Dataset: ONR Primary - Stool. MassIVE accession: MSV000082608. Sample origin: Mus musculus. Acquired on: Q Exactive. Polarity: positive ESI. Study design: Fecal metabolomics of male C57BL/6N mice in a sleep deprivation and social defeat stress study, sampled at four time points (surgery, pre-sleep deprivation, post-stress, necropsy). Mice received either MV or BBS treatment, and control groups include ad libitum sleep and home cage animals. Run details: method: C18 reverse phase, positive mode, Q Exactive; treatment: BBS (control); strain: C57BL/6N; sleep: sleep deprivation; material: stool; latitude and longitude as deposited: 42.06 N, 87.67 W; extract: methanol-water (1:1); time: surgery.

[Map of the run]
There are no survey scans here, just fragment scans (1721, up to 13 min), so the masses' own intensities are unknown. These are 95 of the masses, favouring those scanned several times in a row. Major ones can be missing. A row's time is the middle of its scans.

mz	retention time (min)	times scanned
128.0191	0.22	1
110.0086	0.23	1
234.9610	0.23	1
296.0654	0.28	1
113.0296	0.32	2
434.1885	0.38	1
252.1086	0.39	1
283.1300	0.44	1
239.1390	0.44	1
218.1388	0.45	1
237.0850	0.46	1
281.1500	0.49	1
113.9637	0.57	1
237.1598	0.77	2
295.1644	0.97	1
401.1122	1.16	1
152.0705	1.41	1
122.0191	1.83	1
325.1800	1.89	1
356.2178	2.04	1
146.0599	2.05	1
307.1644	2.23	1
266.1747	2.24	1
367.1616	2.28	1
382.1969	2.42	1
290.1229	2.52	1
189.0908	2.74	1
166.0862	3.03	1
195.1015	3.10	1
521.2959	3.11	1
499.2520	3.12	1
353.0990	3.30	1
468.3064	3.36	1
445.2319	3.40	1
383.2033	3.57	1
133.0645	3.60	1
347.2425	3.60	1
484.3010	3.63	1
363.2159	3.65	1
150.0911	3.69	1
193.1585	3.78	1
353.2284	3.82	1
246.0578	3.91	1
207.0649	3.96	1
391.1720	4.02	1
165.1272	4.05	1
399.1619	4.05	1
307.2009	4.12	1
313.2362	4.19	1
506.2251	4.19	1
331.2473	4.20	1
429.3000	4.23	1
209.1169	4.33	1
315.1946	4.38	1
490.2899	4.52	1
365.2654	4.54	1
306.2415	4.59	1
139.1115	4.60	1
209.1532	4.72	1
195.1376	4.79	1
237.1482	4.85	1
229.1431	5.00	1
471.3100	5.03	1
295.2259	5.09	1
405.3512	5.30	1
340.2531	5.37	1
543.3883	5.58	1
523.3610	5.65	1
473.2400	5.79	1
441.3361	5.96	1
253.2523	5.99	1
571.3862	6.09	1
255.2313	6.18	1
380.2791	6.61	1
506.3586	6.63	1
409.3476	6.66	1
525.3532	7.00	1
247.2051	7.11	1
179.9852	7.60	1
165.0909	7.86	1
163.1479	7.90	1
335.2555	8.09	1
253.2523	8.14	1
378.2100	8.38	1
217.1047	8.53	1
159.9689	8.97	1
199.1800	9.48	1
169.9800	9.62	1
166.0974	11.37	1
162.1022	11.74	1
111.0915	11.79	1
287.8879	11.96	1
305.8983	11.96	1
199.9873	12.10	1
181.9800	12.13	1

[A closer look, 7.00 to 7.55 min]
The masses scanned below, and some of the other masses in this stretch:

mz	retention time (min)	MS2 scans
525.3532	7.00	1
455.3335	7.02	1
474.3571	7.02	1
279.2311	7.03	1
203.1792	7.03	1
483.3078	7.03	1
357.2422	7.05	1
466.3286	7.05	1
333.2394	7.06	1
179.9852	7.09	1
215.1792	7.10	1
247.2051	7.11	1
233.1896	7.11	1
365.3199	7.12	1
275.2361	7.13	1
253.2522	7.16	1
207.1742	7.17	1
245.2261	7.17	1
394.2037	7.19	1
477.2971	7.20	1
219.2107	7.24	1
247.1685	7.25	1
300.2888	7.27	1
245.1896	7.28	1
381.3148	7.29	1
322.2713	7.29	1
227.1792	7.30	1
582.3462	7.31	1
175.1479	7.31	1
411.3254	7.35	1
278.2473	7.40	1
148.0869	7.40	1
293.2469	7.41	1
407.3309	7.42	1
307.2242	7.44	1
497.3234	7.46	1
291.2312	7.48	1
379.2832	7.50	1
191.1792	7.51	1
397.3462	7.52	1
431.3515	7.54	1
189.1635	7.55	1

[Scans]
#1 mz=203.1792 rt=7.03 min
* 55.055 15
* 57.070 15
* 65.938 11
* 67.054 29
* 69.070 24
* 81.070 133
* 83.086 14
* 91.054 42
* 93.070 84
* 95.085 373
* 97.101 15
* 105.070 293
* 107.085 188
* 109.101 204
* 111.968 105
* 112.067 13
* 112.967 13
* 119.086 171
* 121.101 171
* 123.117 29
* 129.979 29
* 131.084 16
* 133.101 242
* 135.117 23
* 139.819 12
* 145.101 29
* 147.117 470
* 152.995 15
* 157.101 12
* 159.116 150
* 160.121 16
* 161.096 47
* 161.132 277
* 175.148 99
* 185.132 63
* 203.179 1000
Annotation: Composition C15H23+; not identified further.
Assigned peaks:
  m/z 67.054 C5H7+
  m/z 69.070 C5H9+
  m/z 81.070 C6H9+
  m/z 91.054 C7H7+
  m/z 93.070 C7H9+
  m/z 95.085 C7H11+
  m/z 105.070 C8H9+
  m/z 107.085 C8H11+
  m/z 109.101 C8H13+
  m/z 119.086 C9H11+
  m/z 121.101 C9H13+
  m/z 123.117 C9H15+
  m/z 133.101 C10H13+
  m/z 135.117 C10H15+
  m/z 145.101 C11H13+
  m/z 147.117 C11H15+
  m/z 159.116 C12H15+
  m/z 161.132 C12H17+
  m/z 175.148 C13H19+
  m/z 203.179 C15H23+ precursor

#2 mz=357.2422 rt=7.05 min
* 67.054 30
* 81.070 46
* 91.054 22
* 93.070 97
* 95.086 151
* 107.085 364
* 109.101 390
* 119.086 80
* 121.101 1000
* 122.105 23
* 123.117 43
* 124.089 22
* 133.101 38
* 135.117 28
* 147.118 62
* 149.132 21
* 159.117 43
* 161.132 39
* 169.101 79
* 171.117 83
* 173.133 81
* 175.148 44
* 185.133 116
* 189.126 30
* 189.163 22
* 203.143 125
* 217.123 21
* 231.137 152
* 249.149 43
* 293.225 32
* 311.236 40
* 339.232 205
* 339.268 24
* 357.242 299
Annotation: Composition C23H33O3+; not identified further.
Assigned peaks:
  m/z 81.070 C6H9+
  m/z 93.070 C7H9+
  m/z 95.086 C7H11+
  m/z 107.085 C8H11+
  m/z 109.101 C8H13+
  m/z 119.086 C9H11+
  m/z 121.101 C9H13+
  m/z 123.117 C9H15+
  m/z 147.118 C11H15+
  m/z 159.117 C12H15+
  m/z 169.101 C13H13+
  m/z 171.117 C13H15+
  m/z 173.133 C13H17+
  m/z 175.148 C13H19+
  m/z 185.133 C14H17+
  m/z 203.143 C14H19O+
  m/z 231.137 C15H19O2+
  m/z 249.149 C15H21O3+
  m/z 339.232 C23H31O2+
  m/z 357.242 C23H33O3+ precursor

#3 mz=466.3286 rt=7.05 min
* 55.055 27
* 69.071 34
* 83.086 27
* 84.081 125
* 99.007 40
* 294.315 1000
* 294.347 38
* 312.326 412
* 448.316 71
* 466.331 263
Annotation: Ion C23H49NO6P+, likely [M+H]+ of C23H48NO6P; structure open. Class: Glycerophospholipids.
Assigned peaks:
  m/z 84.081 C5H10N+
  m/z 294.315 C20H40N+
  m/z 312.326 C20H42NO+
  m/z 448.316 C23H47NO5P+
  m/z 466.331 C23H49NO6P+ precursor
Candidates for C23H48NO6P [M+H]+, with the chance of each:
  0.09 CCCCCCCCC=CCCCCCCCCNCCOP(=O)(O)OCC(O)CO (in silico)
  0.91 not listed

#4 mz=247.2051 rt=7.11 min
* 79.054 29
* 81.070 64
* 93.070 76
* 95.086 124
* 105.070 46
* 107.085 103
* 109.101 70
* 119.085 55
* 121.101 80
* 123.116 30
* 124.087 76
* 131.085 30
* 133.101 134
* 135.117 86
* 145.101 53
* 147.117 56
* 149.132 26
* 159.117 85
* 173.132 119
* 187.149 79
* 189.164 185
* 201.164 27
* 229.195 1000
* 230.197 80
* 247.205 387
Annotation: Composition C17H27O+; not identified further.
Assigned peaks:
  m/z 81.070 C6H9+
  m/z 93.070 C7H9+
  m/z 95.086 C7H11+
  m/z 105.070 C8H9+
  m/z 107.085 C8H11+
  m/z 109.101 C8H13+
  m/z 119.085 C9H11+
  m/z 121.101 C9H13+
  m/z 133.101 C10H13+
  m/z 135.117 C10H15+
  m/z 145.101 C11H13+
  m/z 147.117 C11H15+
  m/z 159.117 C12H15+
  m/z 173.132 C13H17+
  m/z 187.149 C14H19+
  m/z 189.164 C14H21+
  m/z 229.195 C17H25+
  m/z 247.205 C17H27O+ precursor
Candidates for C17H26O [M+H]+, with the chance of each:
  0.13 CC(=O)CC1(C)C2CC3(CC=C2C)C(C)CCC13
  0.03 CCC=CCC=CCC=CCC=CCCC(C)=O (in silico)
  0.84 not listed

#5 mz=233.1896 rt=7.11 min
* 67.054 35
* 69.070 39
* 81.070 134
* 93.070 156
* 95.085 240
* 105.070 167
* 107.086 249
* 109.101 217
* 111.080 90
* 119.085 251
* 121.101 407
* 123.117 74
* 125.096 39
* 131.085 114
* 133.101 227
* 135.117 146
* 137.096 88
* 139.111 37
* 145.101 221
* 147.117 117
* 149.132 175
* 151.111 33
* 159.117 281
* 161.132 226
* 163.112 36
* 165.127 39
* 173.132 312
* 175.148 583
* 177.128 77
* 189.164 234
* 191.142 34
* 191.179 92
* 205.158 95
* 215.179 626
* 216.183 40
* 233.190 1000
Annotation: Composition C16H25O+; not identified further.
Assigned peaks:
  m/z 67.054 C5H7+
  m/z 69.070 C5H9+
  m/z 81.070 C6H9+
  m/z 93.070 C7H9+
  m/z 95.085 C7H11+
  m/z 105.070 C8H9+
  m/z 107.086 C8H11+
  m/z 109.101 C8H13+
  m/z 111.080 C7H11O+
  m/z 119.085 C9H11+
  m/z 121.101 C9H13+
  m/z 123.117 C9H15+
  m/z 125.096 C8H13O+
  m/z 131.085 C10H11+
  m/z 133.101 C10H13+
  m/z 135.117 C10H15+
  m/z 137.096 C9H13O+
  m/z 139.111 C9H15O+
  m/z 145.101 C11H13+
  m/z 147.117 C11H15+
  m/z 149.132 C11H17+
  m/z 151.111 C10H15O+
  m/z 159.117 C12H15+
  m/z 161.132 C12H17+
  m/z 163.112 C11H15O+
  m/z 165.127 C11H17O+
  m/z 173.132 C13H17+
  m/z 175.148 C13H19+
  m/z 177.128 C12H17O+
  m/z 189.164 C14H21+
  m/z 191.142 C13H19O+
  m/z 191.179 C14H23+
  m/z 205.158 C14H21O+
  m/z 215.179 C16H23+
  m/z 233.190 C16H25O+ precursor

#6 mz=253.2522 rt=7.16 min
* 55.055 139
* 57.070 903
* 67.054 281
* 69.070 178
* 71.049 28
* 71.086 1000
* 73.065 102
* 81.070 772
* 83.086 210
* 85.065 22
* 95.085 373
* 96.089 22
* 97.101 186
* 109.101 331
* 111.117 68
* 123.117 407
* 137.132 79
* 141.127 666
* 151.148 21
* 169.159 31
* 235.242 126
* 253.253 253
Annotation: Composition C17H33O+; not identified further. Class: Fatty Acyls.
Assigned peaks:
  m/z 55.055 C4H7+
  m/z 57.070 C4H9+
  m/z 67.054 C5H7+
  m/z 69.070 C5H9+
  m/z 71.086 C5H11+
  m/z 73.065 C4H9O+
  m/z 81.070 C6H9+
  m/z 83.086 C6H11+
  m/z 95.085 C7H11+
  m/z 97.101 C7H13+
  m/z 109.101 C8H13+
  m/z 111.117 C8H15+
  m/z 123.117 C9H15+
  m/z 137.132 C10H17+
  m/z 141.127 C9H17O+
  m/z 235.242 C17H31+
  m/z 253.253 C17H33O+ precursor

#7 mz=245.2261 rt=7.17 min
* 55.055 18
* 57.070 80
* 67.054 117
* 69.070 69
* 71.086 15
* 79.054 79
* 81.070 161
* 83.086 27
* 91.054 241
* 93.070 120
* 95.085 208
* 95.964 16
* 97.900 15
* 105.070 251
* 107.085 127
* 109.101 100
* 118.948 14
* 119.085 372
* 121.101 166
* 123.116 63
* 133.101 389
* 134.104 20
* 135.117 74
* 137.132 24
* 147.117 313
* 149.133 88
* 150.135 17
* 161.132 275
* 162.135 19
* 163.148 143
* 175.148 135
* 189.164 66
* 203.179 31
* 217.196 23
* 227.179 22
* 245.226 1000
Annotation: Composition C18H29+; not identified further.
Assigned peaks:
  m/z 55.055 C4H7+
  m/z 57.070 C4H9+
  m/z 67.054 C5H7+
  m/z 69.070 C5H9+
  m/z 79.054 C6H7+
  m/z 81.070 C6H9+
  m/z 83.086 C6H11+
  m/z 91.054 C7H7+
  m/z 93.070 C7H9+
  m/z 95.085 C7H11+
  m/z 105.070 C8H9+
  m/z 107.085 C8H11+
  m/z 109.101 C8H13+
  m/z 119.085 C9H11+
  m/z 121.101 C9H13+
  m/z 123.116 C9H15+
  m/z 133.101 C10H13+
  m/z 135.117 C10H15+
  m/z 137.132 C10H17+
  m/z 147.117 C11H15+
  m/z 149.133 C11H17+
  m/z 161.132 C12H17+
  m/z 163.148 C12H19+
  m/z 175.148 C13H19+
  m/z 189.164 C14H21+
  m/z 203.179 C15H23+
  m/z 217.196 C16H25+
  m/z 245.226 C18H29+ precursor

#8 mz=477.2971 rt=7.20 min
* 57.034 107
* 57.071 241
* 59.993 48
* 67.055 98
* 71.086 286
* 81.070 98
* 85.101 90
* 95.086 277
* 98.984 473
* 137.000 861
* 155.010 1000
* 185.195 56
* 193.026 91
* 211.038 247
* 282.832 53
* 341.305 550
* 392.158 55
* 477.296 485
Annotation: Tentative composition C24H46O7P+. This ion alone may not settle the call.
Assigned peaks:
  m/z 57.034 C3H5O+
  m/z 57.071 C4H9+
  m/z 67.055 C5H7+
  m/z 71.086 C5H11+
  m/z 81.070 C6H9+
  m/z 85.101 C6H13+
  m/z 95.086 C7H11+
  m/z 98.984 H4O4P+
  m/z 137.000 C3H6O4P+
  m/z 155.010 C3H8O5P+
  m/z 193.026 C6H10O5P+
  m/z 341.305 C21H41O3+
  m/z 477.296 C24H46O7P+ precursor

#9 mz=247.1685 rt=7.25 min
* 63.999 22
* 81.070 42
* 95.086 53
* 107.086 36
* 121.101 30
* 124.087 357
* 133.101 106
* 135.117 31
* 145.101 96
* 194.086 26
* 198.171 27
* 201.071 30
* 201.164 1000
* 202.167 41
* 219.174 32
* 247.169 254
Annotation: Ion C16H23O2+, likely [M+H]+ of C16H22O2; structure open.
Assigned peaks:
  m/z 81.070 C6H9+
  m/z 95.086 C7H11+
  m/z 133.101 C10H13+
  m/z 145.101 C11H13+
  m/z 201.164 C15H21+
  m/z 247.169 C16H23O2+ precursor
Candidates for C16H22O2 [M+H]+, with the chance of each:
  0.12 2-[4-[(1R,2R)-2-methylcyclohexyl]phenyl]propanoic acid, CC(C(=O)O)c1ccc(C2CCCCC2C)cc1
  0.88 not listed

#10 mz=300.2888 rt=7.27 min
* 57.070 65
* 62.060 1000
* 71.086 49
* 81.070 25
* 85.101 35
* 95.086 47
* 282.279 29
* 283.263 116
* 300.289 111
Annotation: Neutral formula C18H37NO2 ([M+H]+); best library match Palmitoylethanolamide, SMILES CCCCCCCCCCCCCCCC(=O)NCCO. In shorthand, NAE 16:0. Branching and double-bond position are not determined by this spectrum. Belongs to Organic acids and derivatives / Carboximidic acids and derivatives.
Assigned peaks:
  m/z 57.070 C4H9+
  m/z 62.060 C2H8NO+
  m/z 71.086 C5H11+
  m/z 81.070 C6H9+
  m/z 85.101 C6H13+
  m/z 95.086 C7H11+
  m/z 282.279 C18H36NO+
  m/z 283.263 C18H35O2+
  m/z 300.289 C18H38NO2+ precursor

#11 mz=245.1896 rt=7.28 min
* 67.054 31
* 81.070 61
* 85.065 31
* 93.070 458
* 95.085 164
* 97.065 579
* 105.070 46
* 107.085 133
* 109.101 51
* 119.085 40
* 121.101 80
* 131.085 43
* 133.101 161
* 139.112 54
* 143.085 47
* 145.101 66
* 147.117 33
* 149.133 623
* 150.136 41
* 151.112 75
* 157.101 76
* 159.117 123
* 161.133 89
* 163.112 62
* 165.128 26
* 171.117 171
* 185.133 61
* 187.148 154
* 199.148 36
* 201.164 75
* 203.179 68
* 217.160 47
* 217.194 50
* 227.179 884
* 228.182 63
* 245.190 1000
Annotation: Composition C17H25O+; not identified further.
Assigned peaks:
  m/z 81.070 C6H9+
  m/z 93.070 C7H9+
  m/z 95.085 C7H11+
  m/z 97.065 C6H9O+
  m/z 105.070 C8H9+
  m/z 107.085 C8H11+
  m/z 109.101 C8H13+
  m/z 119.085 C9H11+
  m/z 121.101 C9H13+
  m/z 131.085 C10H11+
  m/z 133.101 C10H13+
  m/z 139.112 C9H15O+
  m/z 143.085 C11H11+
  m/z 145.101 C11H13+
  m/z 149.133 C11H17+
  m/z 151.112 C10H15O+
  m/z 157.101 C12H13+
  m/z 159.117 C12H15+
  m/z 161.133 C12H17+
  m/z 163.112 C11H15O+
  m/z 171.117 C13H15+
  m/z 185.133 C14H17+
  m/z 187.148 C14H19+
  m/z 199.148 C15H19+
  m/z 201.164 C15H21+
  m/z 203.179 C15H23+
  m/z 217.194 C16H25+
  m/z 227.179 C17H23+
  m/z 245.190 C17H25O+ precursor

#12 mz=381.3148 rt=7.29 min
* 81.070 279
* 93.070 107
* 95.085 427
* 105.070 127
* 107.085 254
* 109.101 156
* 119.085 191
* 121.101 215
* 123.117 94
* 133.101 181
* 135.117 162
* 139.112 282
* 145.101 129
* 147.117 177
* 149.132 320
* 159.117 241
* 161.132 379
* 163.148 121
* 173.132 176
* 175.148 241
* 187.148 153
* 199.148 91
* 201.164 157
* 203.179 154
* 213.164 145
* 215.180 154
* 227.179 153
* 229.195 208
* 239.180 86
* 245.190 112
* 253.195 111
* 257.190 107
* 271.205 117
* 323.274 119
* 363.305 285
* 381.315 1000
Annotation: Composition C27H41O+; not identified further. Class: Steroids and steroid derivatives.
Assigned peaks:
  m/z 81.070 C6H9+
  m/z 93.070 C7H9+
  m/z 95.085 C7H11+
  m/z 105.070 C8H9+
  m/z 107.085 C8H11+
  m/z 109.101 C8H13+
  m/z 119.085 C9H11+
  m/z 121.101 C9H13+
  m/z 123.117 C9H15+
  m/z 133.101 C10H13+
  m/z 135.117 C10H15+
  m/z 139.112 C9H15O+
  m/z 145.101 C11H13+
  m/z 147.117 C11H15+
  m/z 149.132 C11H17+
  m/z 159.117 C12H15+
  m/z 161.132 C12H17+
  m/z 163.148 C12H19+
  m/z 173.132 C13H17+
  m/z 175.148 C13H19+
  m/z 187.148 C14H19+
  m/z 199.148 C15H19+
  m/z 201.164 C15H21+
  m/z 203.179 C15H23+
  m/z 213.164 C16H21+
  m/z 215.180 C16H23+
  m/z 227.179 C17H23+
  m/z 229.195 C17H25+
  m/z 239.180 C18H23+
  m/z 245.190 C17H25O+
  m/z 253.195 C19H25+
  m/z 257.190 C18H25O+
  m/z 271.205 C19H27O+
  m/z 323.274 C24H35+
  m/z 363.305 C27H39+
  m/z 381.315 C27H41O+ precursor

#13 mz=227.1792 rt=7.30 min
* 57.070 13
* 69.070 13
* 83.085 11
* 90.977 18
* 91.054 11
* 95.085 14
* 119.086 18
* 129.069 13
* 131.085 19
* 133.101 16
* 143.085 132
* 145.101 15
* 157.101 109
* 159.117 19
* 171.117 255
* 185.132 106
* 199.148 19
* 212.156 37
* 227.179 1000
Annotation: Composition C17H23+; not identified further.
Assigned peaks:
  m/z 57.070 C4H9+
  m/z 69.070 C5H9+
  m/z 83.085 C6H11+
  m/z 91.054 C7H7+
  m/z 95.085 C7H11+
  m/z 119.086 C9H11+
  m/z 129.069 C10H9+
  m/z 131.085 C10H11+
  m/z 133.101 C10H13+
  m/z 143.085 C11H11+
  m/z 145.101 C11H13+
  m/z 157.101 C12H13+
  m/z 159.117 C12H15+
  m/z 171.117 C13H15+
  m/z 185.132 C14H17+
  m/z 199.148 C15H19+
  m/z 212.156 C16H20+•
  m/z 227.179 C17H23+ precursor

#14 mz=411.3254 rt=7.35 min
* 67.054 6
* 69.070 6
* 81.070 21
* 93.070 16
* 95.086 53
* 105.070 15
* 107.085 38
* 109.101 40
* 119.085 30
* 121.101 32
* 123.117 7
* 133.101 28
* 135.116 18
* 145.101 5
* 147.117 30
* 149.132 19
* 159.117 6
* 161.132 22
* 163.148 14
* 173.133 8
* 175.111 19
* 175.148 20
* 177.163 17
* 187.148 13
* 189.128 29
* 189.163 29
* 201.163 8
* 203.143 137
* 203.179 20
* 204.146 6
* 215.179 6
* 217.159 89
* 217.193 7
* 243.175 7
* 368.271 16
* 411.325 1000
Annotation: Composition C28H43O2+; not identified further.
Assigned peaks:
  m/z 67.054 C5H7+
  m/z 69.070 C5H9+
  m/z 81.070 C6H9+
  m/z 93.070 C7H9+
  m/z 95.086 C7H11+
  m/z 105.070 C8H9+
  m/z 107.085 C8H11+
  m/z 109.101 C8H13+
  m/z 119.085 C9H11+
  m/z 121.101 C9H13+
  m/z 123.117 C9H15+
  m/z 133.101 C10H13+
  m/z 135.116 C10H15+
  m/z 147.117 C11H15+
  m/z 149.132 C11H17+
  m/z 159.117 C12H15+
  m/z 161.132 C12H17+
  m/z 163.148 C12H19+
  m/z 173.133 C13H17+
  m/z 175.111 C12H15O+
  m/z 175.148 C13H19+
  m/z 177.163 C13H21+
  m/z 187.148 C14H19+
  m/z 189.128 C13H17O+
  m/z 189.163 C14H21+
  m/z 201.163 C15H21+
  m/z 203.143 C14H19O+
  m/z 203.179 C15H23+
  m/z 215.179 C16H23+
  m/z 217.159 C15H21O+
  m/z 243.175 C17H23O+
  m/z 368.271 C25H36O2+•
  m/z 411.325 C28H43O2+ precursor

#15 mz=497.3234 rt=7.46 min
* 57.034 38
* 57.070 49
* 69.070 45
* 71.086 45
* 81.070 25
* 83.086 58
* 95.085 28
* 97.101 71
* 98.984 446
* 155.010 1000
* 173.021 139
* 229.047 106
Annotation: [M+H]+ of LPG O-18:1, C24H49O8P.
Assigned peaks:
  m/z 57.070 C4H9+
  m/z 69.070 C5H9+
  m/z 71.086 C5H11+
  m/z 83.086 C6H11+
  m/z 97.101 C7H13+
  m/z 98.984 H4O4P+
  m/z 155.010 C3H8O5P+
  m/z 173.021 C3H10O6P+
  m/z 229.047 C6H14O7P+

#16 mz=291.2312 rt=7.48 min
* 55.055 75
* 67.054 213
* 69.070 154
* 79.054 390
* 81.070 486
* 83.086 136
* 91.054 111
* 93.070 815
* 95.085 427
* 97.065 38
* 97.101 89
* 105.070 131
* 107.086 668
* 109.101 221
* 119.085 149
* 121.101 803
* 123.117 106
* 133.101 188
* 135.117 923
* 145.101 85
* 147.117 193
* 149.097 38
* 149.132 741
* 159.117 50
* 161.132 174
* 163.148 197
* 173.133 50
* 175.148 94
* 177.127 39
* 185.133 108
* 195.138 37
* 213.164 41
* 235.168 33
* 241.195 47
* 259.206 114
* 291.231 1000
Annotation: Composition C19H31O2+; not identified further. Class: Fatty Acyls.
Assigned peaks:
  m/z 55.055 C4H7+
  m/z 67.054 C5H7+
  m/z 69.070 C5H9+
  m/z 79.054 C6H7+
  m/z 81.070 C6H9+
  m/z 83.086 C6H11+
  m/z 91.054 C7H7+
  m/z 93.070 C7H9+
  m/z 95.085 C7H11+
  m/z 97.065 C6H9O+
  m/z 97.101 C7H13+
  m/z 105.070 C8H9+
  m/z 107.086 C8H11+
  m/z 109.101 C8H13+
  m/z 119.085 C9H11+
  m/z 121.101 C9H13+
  m/z 123.117 C9H15+
  m/z 133.101 C10H13+
  m/z 135.117 C10H15+
  m/z 145.101 C11H13+
  m/z 147.117 C11H15+
  m/z 149.097 C10H13O+
  m/z 149.132 C11H17+
  m/z 159.117 C12H15+
  m/z 161.132 C12H17+
  m/z 163.148 C12H19+
  m/z 173.133 C13H17+
  m/z 175.148 C13H19+
  m/z 177.127 C12H17O+
  m/z 213.164 C16H21+
  m/z 241.195 C18H25+
  m/z 259.206 C18H27O+
  m/z 291.231 C19H31O2+ precursor

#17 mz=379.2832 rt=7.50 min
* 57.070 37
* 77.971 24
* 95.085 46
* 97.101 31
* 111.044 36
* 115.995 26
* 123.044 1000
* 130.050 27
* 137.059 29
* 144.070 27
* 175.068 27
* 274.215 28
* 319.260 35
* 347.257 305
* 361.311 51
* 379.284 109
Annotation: Ion C23H39O4+, likely [M+H]+ of C23H38O4; structure open.
Assigned peaks:
  m/z 95.085 C7H11+
  m/z 123.044 C7H7O2+
  m/z 347.257 C22H35O3+
  m/z 379.284 C23H39O4+ precursor

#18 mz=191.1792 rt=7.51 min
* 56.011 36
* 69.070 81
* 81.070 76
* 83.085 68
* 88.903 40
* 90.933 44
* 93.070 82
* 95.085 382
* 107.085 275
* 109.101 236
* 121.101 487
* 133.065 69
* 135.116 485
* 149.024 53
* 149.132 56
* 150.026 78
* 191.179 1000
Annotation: Composition C14H23+; not identified further.
Assigned peaks:
  m/z 69.070 C5H9+
  m/z 81.070 C6H9+
  m/z 83.085 C6H11+
  m/z 93.070 C7H9+
  m/z 95.085 C7H11+
  m/z 107.085 C8H11+
  m/z 109.101 C8H13+
  m/z 121.101 C9H13+
  m/z 135.116 C10H15+
  m/z 149.132 C11H17+
  m/z 191.179 C14H23+ precursor

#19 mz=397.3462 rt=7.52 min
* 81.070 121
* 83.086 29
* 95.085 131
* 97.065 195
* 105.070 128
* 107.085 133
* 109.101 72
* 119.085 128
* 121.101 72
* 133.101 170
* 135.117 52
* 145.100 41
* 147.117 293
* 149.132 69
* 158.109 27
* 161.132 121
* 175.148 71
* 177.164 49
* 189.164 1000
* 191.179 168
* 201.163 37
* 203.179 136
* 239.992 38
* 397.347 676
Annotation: Composition C28H45O+; not identified further.
Assigned peaks:
  m/z 81.070 C6H9+
  m/z 95.085 C7H11+
  m/z 97.065 C6H9O+
  m/z 105.070 C8H9+
  m/z 107.085 C8H11+
  m/z 109.101 C8H13+
  m/z 119.085 C9H11+
  m/z 121.101 C9H13+
  m/z 133.101 C10H13+
  m/z 135.117 C10H15+
  m/z 145.100 C11H13+
  m/z 147.117 C11H15+
  m/z 149.132 C11H17+
  m/z 161.132 C12H17+
  m/z 175.148 C13H19+
  m/z 177.164 C13H21+
  m/z 189.164 C14H21+
  m/z 191.179 C14H23+
  m/z 203.179 C15H23+
  m/z 397.347 C28H45O+ precursor

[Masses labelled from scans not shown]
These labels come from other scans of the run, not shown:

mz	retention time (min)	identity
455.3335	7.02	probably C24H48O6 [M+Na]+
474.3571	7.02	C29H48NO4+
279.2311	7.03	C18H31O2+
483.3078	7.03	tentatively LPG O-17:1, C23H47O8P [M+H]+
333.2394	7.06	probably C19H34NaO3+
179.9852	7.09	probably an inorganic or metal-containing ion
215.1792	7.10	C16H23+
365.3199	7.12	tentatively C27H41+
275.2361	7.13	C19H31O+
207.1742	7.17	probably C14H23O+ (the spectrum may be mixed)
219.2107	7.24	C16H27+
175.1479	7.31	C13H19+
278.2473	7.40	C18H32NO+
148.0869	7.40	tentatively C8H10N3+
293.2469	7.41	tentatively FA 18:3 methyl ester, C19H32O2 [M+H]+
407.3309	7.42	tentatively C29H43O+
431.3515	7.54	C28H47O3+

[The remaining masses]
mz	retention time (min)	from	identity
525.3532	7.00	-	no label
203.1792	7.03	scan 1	C15H23+
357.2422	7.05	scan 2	C23H33O3+
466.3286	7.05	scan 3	probably C23H48NO6P [M+H]+
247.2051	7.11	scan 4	C17H27O+
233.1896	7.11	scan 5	C16H25O+
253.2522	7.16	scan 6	C17H33O+
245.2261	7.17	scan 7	C18H29+
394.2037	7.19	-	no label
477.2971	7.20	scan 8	tentatively C24H46O7P+
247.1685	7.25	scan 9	probably C16H22O2 [M+H]+
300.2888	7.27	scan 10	putatively Palmitoylethanolamide or an isomer, C18H37NO2 [M+H]+
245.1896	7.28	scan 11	C17H25O+
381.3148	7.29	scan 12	C27H41O+
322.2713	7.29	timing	probably [M+Na]+ of the molecule that gives 300.2888 (putatively Palmitoylethanolamide or an isomer)
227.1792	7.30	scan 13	C17H23+
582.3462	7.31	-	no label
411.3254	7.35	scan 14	C28H43O2+
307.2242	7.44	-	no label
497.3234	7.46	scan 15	LPG O-18:1, C24H49O8P [M+H]+
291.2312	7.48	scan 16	C19H31O2+
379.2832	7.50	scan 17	probably C23H38O4 [M+H]+
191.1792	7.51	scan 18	C14H23+
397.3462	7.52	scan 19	C28H45O+
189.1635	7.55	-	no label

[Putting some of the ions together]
- At 7.27 min, 2 masses probably come from one molecule, putatively Palmitoylethanolamide or an isomer (C18H37NO2): 300.2888 [M+H]+ and 322.2713 [M+Na]+.